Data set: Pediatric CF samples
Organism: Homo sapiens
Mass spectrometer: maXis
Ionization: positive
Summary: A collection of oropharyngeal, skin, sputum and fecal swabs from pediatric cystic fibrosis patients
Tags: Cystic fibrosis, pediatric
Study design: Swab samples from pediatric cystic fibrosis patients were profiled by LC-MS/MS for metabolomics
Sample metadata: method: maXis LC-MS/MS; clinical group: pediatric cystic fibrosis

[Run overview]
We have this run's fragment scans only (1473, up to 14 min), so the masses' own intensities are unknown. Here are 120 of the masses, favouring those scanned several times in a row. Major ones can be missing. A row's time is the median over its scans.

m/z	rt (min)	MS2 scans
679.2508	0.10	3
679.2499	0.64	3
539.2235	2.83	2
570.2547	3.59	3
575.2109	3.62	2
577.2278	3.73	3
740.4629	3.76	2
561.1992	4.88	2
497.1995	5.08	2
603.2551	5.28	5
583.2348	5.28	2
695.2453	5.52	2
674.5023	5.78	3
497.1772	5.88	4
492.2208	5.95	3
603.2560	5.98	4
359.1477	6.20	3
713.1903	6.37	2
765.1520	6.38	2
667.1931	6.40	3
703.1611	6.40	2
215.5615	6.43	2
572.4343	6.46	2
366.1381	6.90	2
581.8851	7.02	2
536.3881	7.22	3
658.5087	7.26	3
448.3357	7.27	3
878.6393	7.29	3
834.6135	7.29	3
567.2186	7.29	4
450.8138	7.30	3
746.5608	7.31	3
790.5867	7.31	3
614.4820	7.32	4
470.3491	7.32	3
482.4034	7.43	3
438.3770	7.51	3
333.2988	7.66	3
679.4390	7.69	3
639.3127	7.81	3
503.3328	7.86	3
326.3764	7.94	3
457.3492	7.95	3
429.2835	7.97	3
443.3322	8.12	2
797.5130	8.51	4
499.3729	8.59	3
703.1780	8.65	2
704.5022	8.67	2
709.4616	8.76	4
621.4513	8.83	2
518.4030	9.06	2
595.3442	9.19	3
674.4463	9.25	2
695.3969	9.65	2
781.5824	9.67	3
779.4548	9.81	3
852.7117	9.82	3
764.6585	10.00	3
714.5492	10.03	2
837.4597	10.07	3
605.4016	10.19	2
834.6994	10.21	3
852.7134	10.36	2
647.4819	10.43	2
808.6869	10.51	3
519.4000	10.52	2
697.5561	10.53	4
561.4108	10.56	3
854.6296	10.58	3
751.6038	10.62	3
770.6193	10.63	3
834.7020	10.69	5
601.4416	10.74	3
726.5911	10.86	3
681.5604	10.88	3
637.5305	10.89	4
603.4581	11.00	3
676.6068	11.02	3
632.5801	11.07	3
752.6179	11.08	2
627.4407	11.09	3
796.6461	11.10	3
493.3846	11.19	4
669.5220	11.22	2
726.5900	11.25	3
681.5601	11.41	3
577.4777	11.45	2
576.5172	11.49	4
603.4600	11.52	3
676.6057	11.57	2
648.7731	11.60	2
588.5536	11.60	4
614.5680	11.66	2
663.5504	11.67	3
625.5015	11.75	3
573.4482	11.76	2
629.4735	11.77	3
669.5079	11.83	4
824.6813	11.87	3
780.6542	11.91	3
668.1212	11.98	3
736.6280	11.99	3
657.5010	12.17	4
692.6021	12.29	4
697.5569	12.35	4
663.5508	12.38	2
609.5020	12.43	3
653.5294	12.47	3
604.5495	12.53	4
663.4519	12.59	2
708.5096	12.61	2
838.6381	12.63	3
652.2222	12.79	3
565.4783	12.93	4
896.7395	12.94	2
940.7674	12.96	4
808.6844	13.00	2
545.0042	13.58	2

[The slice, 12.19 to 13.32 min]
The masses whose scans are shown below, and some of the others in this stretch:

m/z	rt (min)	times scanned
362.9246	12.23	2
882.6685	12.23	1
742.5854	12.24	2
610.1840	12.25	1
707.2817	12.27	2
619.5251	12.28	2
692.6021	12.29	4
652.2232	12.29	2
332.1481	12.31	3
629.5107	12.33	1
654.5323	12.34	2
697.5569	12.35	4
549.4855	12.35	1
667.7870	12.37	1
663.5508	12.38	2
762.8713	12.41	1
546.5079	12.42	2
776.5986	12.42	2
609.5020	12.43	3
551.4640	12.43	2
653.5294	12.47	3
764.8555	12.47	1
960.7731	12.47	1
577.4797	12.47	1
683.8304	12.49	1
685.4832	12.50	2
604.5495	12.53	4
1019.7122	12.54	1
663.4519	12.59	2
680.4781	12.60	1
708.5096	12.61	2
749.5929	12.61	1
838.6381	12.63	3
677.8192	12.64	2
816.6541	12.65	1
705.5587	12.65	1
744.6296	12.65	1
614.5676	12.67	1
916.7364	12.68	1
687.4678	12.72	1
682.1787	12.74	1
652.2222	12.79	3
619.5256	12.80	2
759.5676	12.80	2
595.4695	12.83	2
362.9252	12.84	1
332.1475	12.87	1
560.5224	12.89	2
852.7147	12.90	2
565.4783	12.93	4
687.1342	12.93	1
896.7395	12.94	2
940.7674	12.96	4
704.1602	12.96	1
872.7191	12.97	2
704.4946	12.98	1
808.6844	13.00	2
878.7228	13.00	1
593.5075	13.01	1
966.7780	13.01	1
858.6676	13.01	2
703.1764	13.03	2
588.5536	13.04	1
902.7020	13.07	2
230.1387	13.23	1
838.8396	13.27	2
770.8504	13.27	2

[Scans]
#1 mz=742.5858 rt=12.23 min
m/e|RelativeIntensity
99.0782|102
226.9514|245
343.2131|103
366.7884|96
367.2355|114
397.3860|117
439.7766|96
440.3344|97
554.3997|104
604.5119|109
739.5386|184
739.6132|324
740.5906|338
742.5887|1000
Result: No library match. No formula scored well.

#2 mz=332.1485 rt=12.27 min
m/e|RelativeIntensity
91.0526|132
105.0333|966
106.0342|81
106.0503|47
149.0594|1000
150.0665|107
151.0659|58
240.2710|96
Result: Likely Diethylene glycol dibenzoate, O=C(OCCOCCOC(=O)c1ccccc1)c1ccccc1 or a close isomer (C18H18O5, [M+NH4]+). Class: Benzene and substituted derivatives.
Ranked candidates for C18H18O5 [M+NH4]+:
Diethylene glycol dibenzoate, O=C(OCCOCCOC(=O)c1ccccc1)c1ccccc1: 47%
not listed: 53%
Annotated peaks:
105.0333: C7H5O+
149.0594: C9H9O2+
150.0665: C9H10O2+•

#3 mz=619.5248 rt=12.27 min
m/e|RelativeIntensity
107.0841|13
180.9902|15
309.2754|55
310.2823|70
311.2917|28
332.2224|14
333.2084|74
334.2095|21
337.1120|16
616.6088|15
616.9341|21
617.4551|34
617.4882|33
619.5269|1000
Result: Tentative composition C39H71O5+. A better scan would help confirm this.

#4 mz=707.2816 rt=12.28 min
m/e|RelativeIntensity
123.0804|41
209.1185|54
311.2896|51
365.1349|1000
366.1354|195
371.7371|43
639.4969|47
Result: Tentative composition C40H44NaO10+.
Annotated peaks:
123.0804: C8H11O+
365.1349: C20H22NaO5+

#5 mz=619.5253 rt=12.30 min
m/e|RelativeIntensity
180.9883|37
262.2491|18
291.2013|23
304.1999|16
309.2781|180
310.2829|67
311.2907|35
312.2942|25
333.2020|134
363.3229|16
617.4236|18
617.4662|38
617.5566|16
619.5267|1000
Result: Tentative composition C39H71O5+. A better scan would help confirm this.

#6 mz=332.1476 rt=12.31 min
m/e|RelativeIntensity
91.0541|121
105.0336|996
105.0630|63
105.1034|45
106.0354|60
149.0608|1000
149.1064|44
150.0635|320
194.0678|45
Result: Ion formula C18H22NO5+; adduct and structure open. A better scan would help confirm this.

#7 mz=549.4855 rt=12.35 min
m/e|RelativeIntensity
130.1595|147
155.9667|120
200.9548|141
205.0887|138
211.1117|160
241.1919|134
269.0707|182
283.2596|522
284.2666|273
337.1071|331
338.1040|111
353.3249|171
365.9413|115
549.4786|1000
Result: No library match. No formula scored well. Small ions: 130.1595 C8H20N+.

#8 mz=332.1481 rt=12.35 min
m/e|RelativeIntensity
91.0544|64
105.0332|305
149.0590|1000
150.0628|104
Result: Likely Diethylene glycol dibenzoate, O=C(OCCOCCOC(=O)c1ccccc1)c1ccccc1 or a close isomer (C18H18O5, [M+NH4]+). Class: Benzene and substituted derivatives.
Ranked candidates for C18H18O5 [M+NH4]+:
Diethylene glycol dibenzoate, O=C(OCCOCCOC(=O)c1ccccc1)c1ccccc1: 49%
not listed: 51%
Annotated peaks:
91.0544: C7H7+
105.0332: C7H5O+
149.0590: C9H9O2+

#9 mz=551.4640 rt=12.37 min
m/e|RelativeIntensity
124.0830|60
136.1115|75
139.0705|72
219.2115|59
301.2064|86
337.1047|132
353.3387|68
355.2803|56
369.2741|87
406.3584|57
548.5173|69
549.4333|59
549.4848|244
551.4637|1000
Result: Tentative composition C32H64NaO5+. Another ion of the same compound would help confirm this.

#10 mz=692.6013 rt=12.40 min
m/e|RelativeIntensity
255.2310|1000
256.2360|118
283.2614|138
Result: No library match. Ranked ion formulas (unconfirmed): C39H82NO8+, score 0.56. Under C39H82NO8+: assigned product ions: 283.2614 C18H35O2+, 255.2310 C16H31O2+.

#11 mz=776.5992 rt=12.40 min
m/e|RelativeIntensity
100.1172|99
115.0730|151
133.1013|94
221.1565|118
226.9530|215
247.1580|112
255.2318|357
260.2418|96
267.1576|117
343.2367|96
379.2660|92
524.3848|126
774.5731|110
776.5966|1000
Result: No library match. No formula scored well. Small ions: 133.1013 C10H13+.

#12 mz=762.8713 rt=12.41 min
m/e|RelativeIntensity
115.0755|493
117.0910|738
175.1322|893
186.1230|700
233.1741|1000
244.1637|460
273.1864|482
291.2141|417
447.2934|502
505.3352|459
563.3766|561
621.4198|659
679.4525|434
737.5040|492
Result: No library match. No formula scored well. Small ions: 117.0910 C6H13O2+, 115.0755 C6H11O2+.

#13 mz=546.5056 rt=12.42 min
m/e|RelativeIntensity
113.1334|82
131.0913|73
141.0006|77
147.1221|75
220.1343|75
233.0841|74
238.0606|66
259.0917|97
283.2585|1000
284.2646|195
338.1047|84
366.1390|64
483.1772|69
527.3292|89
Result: Tentative composition C32H68NO5+. A better scan would help confirm this. Some main peaks are unassigned, so the spectrum may be mixed.

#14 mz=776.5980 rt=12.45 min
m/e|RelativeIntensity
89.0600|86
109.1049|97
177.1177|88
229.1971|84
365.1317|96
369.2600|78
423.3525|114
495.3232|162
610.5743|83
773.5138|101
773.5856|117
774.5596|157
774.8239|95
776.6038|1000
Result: Tentative composition C44H83NNaO8+. Another ion of the same compound would help confirm this.

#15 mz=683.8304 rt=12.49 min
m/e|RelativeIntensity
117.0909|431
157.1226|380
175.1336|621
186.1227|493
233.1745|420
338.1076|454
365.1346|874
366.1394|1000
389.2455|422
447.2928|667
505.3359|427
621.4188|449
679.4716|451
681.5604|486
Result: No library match. No formula scored well. Small ions: 157.1226 C9H17O2+, 117.0909 C6H13O2+.

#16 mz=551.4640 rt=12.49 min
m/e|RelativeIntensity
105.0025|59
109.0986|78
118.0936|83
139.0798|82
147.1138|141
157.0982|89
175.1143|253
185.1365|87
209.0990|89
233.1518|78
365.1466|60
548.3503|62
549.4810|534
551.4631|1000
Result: Tentative composition C32H64NaO5+. Another ion of the same compound would help confirm this.

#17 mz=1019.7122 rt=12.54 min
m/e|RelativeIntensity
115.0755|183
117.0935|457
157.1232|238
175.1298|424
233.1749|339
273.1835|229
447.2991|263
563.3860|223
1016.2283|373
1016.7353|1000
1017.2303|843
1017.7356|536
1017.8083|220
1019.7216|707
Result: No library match. No formula scored well. Small ions: 115.0755 C6H11O2+.

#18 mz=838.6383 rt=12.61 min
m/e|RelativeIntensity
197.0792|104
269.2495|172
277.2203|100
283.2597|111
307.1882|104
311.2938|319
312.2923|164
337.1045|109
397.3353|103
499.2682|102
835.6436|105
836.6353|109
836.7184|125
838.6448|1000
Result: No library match. No formula scored well.

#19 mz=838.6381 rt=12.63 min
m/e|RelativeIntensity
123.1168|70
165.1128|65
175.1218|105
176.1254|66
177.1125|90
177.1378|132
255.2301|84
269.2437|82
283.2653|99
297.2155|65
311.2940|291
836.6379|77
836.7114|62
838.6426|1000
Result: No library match. No formula scored well. Small ions: 123.1168 C9H15+.

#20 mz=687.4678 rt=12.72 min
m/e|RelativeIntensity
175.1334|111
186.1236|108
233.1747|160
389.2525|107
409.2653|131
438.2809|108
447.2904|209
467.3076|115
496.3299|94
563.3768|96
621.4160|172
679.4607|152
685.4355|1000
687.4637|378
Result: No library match. No formula scored well.

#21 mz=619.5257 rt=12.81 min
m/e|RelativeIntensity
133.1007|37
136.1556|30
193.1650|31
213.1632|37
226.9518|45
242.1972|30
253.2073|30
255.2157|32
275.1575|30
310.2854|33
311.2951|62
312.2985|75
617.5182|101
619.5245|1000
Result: Tentative composition C39H71O5+. A better scan would help confirm this.

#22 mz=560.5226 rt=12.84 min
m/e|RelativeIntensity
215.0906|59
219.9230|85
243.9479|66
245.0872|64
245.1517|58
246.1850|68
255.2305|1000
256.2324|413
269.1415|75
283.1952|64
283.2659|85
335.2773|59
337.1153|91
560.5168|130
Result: Likely formula C33H66O5 ([M+NH4]+, ion C33H70NO5+). A better scan would help confirm this.
Annotated peaks:
255.2305: C16H31O2+
335.2773: C18H39O5+
560.5168: precursor

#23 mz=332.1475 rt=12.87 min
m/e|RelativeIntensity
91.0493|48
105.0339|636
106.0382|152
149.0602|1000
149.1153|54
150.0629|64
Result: Tentative composition C18H22NO5+. This spectrum alone may not be enough to confirm it.
Ranked candidates for C18H18O5 [M+NH4]+:
Diethylene glycol dibenzoate, O=C(OCCOCCOC(=O)c1ccccc1)c1ccccc1: 44%
not listed: 56%
Annotated peaks:
105.0339: C7H5O+
149.0602: C9H9O2+

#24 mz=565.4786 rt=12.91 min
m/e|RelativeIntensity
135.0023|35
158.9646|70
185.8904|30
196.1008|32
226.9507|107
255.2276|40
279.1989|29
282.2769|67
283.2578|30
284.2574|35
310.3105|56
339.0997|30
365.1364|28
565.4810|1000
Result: Elutes with scan 22, and together they fit one molecule, C33H66O5, as [M+NH4]+ there and [M+Na]+ here. The ion is then C33H66NaO5+.

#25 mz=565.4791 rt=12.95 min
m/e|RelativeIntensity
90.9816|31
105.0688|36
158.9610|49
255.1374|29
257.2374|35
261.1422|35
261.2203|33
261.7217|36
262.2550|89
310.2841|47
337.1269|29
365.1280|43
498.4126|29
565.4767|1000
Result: Comes out with scan 22, and the two masses fit one molecule, C33H66O5, as [M+NH4]+ there and [M+Na]+ here. That would make the ion C33H66NaO5+.

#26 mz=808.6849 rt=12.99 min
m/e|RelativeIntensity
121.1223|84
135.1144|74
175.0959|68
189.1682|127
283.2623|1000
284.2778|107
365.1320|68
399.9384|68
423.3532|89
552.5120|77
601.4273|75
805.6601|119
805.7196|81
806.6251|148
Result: [M+NH4]+ of C45H90O10; a weak lead is CCCCCCCCCCCCCCCC(=O)OCCOCCOCCOCCOCCOCCOCCOCCOCCCCCCCCCCCCC or something close to it. A better scan would help confirm this.
Annotated peaks:
175.0959: C8H15O4+
283.2623: C18H35O2+

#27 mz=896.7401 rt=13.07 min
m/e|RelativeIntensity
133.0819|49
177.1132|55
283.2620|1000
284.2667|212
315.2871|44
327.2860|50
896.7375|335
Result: [M+NH4]+ of C49H98O12; a weak lead is CCCCCCCCCCCCCCCC(=O)OCCOCCOCCOCCOCCOCCOCCOCCOCCOCCOCCCCCCCCCCCCC or something close to it.
Annotated peaks:
283.2620: C18H35O2+
315.2871: C19H39O3+
896.7375: precursor

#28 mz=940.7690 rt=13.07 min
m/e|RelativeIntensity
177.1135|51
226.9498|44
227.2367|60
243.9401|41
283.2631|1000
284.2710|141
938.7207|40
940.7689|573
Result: Tentative composition C55H107NO8P+.
Annotated peaks:
227.2367: C15H31O+
283.2631: C18H35O2+
940.7689: precursor

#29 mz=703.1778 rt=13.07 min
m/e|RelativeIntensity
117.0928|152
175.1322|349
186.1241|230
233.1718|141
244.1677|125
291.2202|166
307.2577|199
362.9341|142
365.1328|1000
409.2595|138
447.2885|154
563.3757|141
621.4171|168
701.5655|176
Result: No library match. Ranked ion formulas (unconfirmed): C32H37BrFN4O8+, score 0.81. The first would be C32H36BrFN4O8 as [M+H]+. Under C32H37BrFN4O8+: fragment formulas: 447.2885 C28H36FN4+, 175.1322 C9H19O3+.

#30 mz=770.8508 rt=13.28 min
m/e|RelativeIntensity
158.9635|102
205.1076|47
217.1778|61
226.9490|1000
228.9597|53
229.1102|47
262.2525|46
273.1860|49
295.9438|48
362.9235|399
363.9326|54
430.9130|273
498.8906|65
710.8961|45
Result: Likely salt cluster ion.

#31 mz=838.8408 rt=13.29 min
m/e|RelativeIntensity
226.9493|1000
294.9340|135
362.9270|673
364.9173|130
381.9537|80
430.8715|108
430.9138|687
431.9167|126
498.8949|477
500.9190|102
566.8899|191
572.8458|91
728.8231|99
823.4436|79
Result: Likely salt cluster ion.

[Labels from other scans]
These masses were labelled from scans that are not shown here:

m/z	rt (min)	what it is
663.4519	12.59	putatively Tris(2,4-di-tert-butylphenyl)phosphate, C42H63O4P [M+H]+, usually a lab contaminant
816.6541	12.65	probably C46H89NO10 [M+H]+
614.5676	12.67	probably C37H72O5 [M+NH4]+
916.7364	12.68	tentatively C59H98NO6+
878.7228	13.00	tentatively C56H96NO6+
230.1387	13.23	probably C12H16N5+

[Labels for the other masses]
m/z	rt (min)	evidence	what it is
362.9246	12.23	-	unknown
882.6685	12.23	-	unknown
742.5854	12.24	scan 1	unknown
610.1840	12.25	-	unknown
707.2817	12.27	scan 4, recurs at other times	tentatively C40H44NaO10+ (perhaps background, or a peak's tail)
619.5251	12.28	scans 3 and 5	tentatively C39H71O5+
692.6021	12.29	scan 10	unknown
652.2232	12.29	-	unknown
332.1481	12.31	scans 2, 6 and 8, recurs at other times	likely Diethylene glycol dibenzoate or an isomer, C18H18O5 [M+NH4]+, usually a lab contaminant (perhaps background, or a peak's tail)
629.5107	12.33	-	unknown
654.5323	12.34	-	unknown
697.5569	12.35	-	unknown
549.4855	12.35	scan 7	unknown
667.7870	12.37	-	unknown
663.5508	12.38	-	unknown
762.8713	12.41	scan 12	unknown
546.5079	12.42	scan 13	tentatively C32H68NO5+ (the spectrum may be mixed)
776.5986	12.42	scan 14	tentatively C44H83NNaO8+
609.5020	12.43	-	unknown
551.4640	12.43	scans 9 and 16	tentatively C32H64NaO5+
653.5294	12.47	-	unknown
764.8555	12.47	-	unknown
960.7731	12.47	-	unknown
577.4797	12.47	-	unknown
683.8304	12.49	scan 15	unknown
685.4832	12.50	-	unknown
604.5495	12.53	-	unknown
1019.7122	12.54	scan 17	unknown
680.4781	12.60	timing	probably [M+NH4]+ of the molecule that gives 663.4519 (putatively Tris(2,4-di-tert-butylphenyl)phosphate), usually a lab contaminant
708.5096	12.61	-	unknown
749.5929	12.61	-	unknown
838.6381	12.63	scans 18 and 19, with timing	probably [M+Na]+ of the molecule that gives 816.6541 (C46H89NO10)
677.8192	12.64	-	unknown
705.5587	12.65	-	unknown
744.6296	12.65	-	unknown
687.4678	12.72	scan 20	unknown
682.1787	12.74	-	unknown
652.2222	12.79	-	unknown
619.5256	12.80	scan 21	tentatively C39H71O5+
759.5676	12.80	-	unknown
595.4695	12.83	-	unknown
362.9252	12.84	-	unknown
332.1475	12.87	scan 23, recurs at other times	tentatively C18H22NO5+ (perhaps background, or a peak's tail)
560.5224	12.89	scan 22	probably C33H66O5 [M+NH4]+
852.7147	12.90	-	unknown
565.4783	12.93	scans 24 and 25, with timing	probably [M+Na]+ of the molecule that gives 560.5224 (C33H66O5)
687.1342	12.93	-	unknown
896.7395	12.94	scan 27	tentatively CCCCCCCCCCCCCCCC(=O)OCCOCCOCCOCCOCCOCCOCCOCCOCCOCCOCCCCCCCCCCCCC or an isomer, C49H98O12 [M+NH4]+, usually a lab contaminant
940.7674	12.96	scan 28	tentatively C55H107NO8P+
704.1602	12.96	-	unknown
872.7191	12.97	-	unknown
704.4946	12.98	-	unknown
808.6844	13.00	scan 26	tentatively CCCCCCCCCCCCCCCC(=O)OCCOCCOCCOCCOCCOCCOCCOCCOCCCCCCCCCCCCC or an isomer, C45H90O10 [M+NH4]+, usually a lab contaminant
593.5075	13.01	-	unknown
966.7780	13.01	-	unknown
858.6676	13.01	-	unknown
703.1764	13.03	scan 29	unknown
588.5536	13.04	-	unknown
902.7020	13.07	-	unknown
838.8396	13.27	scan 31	probably a salt cluster ion
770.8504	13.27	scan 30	probably a salt cluster ion

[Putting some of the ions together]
- At 12.59 min, 2 masses probably come from one molecule, putatively Tris(2,4-di-tert-butylphenyl)phosphate (C42H63O4P), usually a lab contaminant: 663.4519 [M+H]+ and 680.4781 [M+NH4]+.
- At 12.65 min, 2 masses probably come from one molecule, C46H89NO10: 816.6541 [M+H]+ and 838.6381 [M+Na]+.
- At 12.89 min, 2 masses probably come from one molecule, C33H66O5: 560.5224 [M+NH4]+ and 565.4783 [M+Na]+.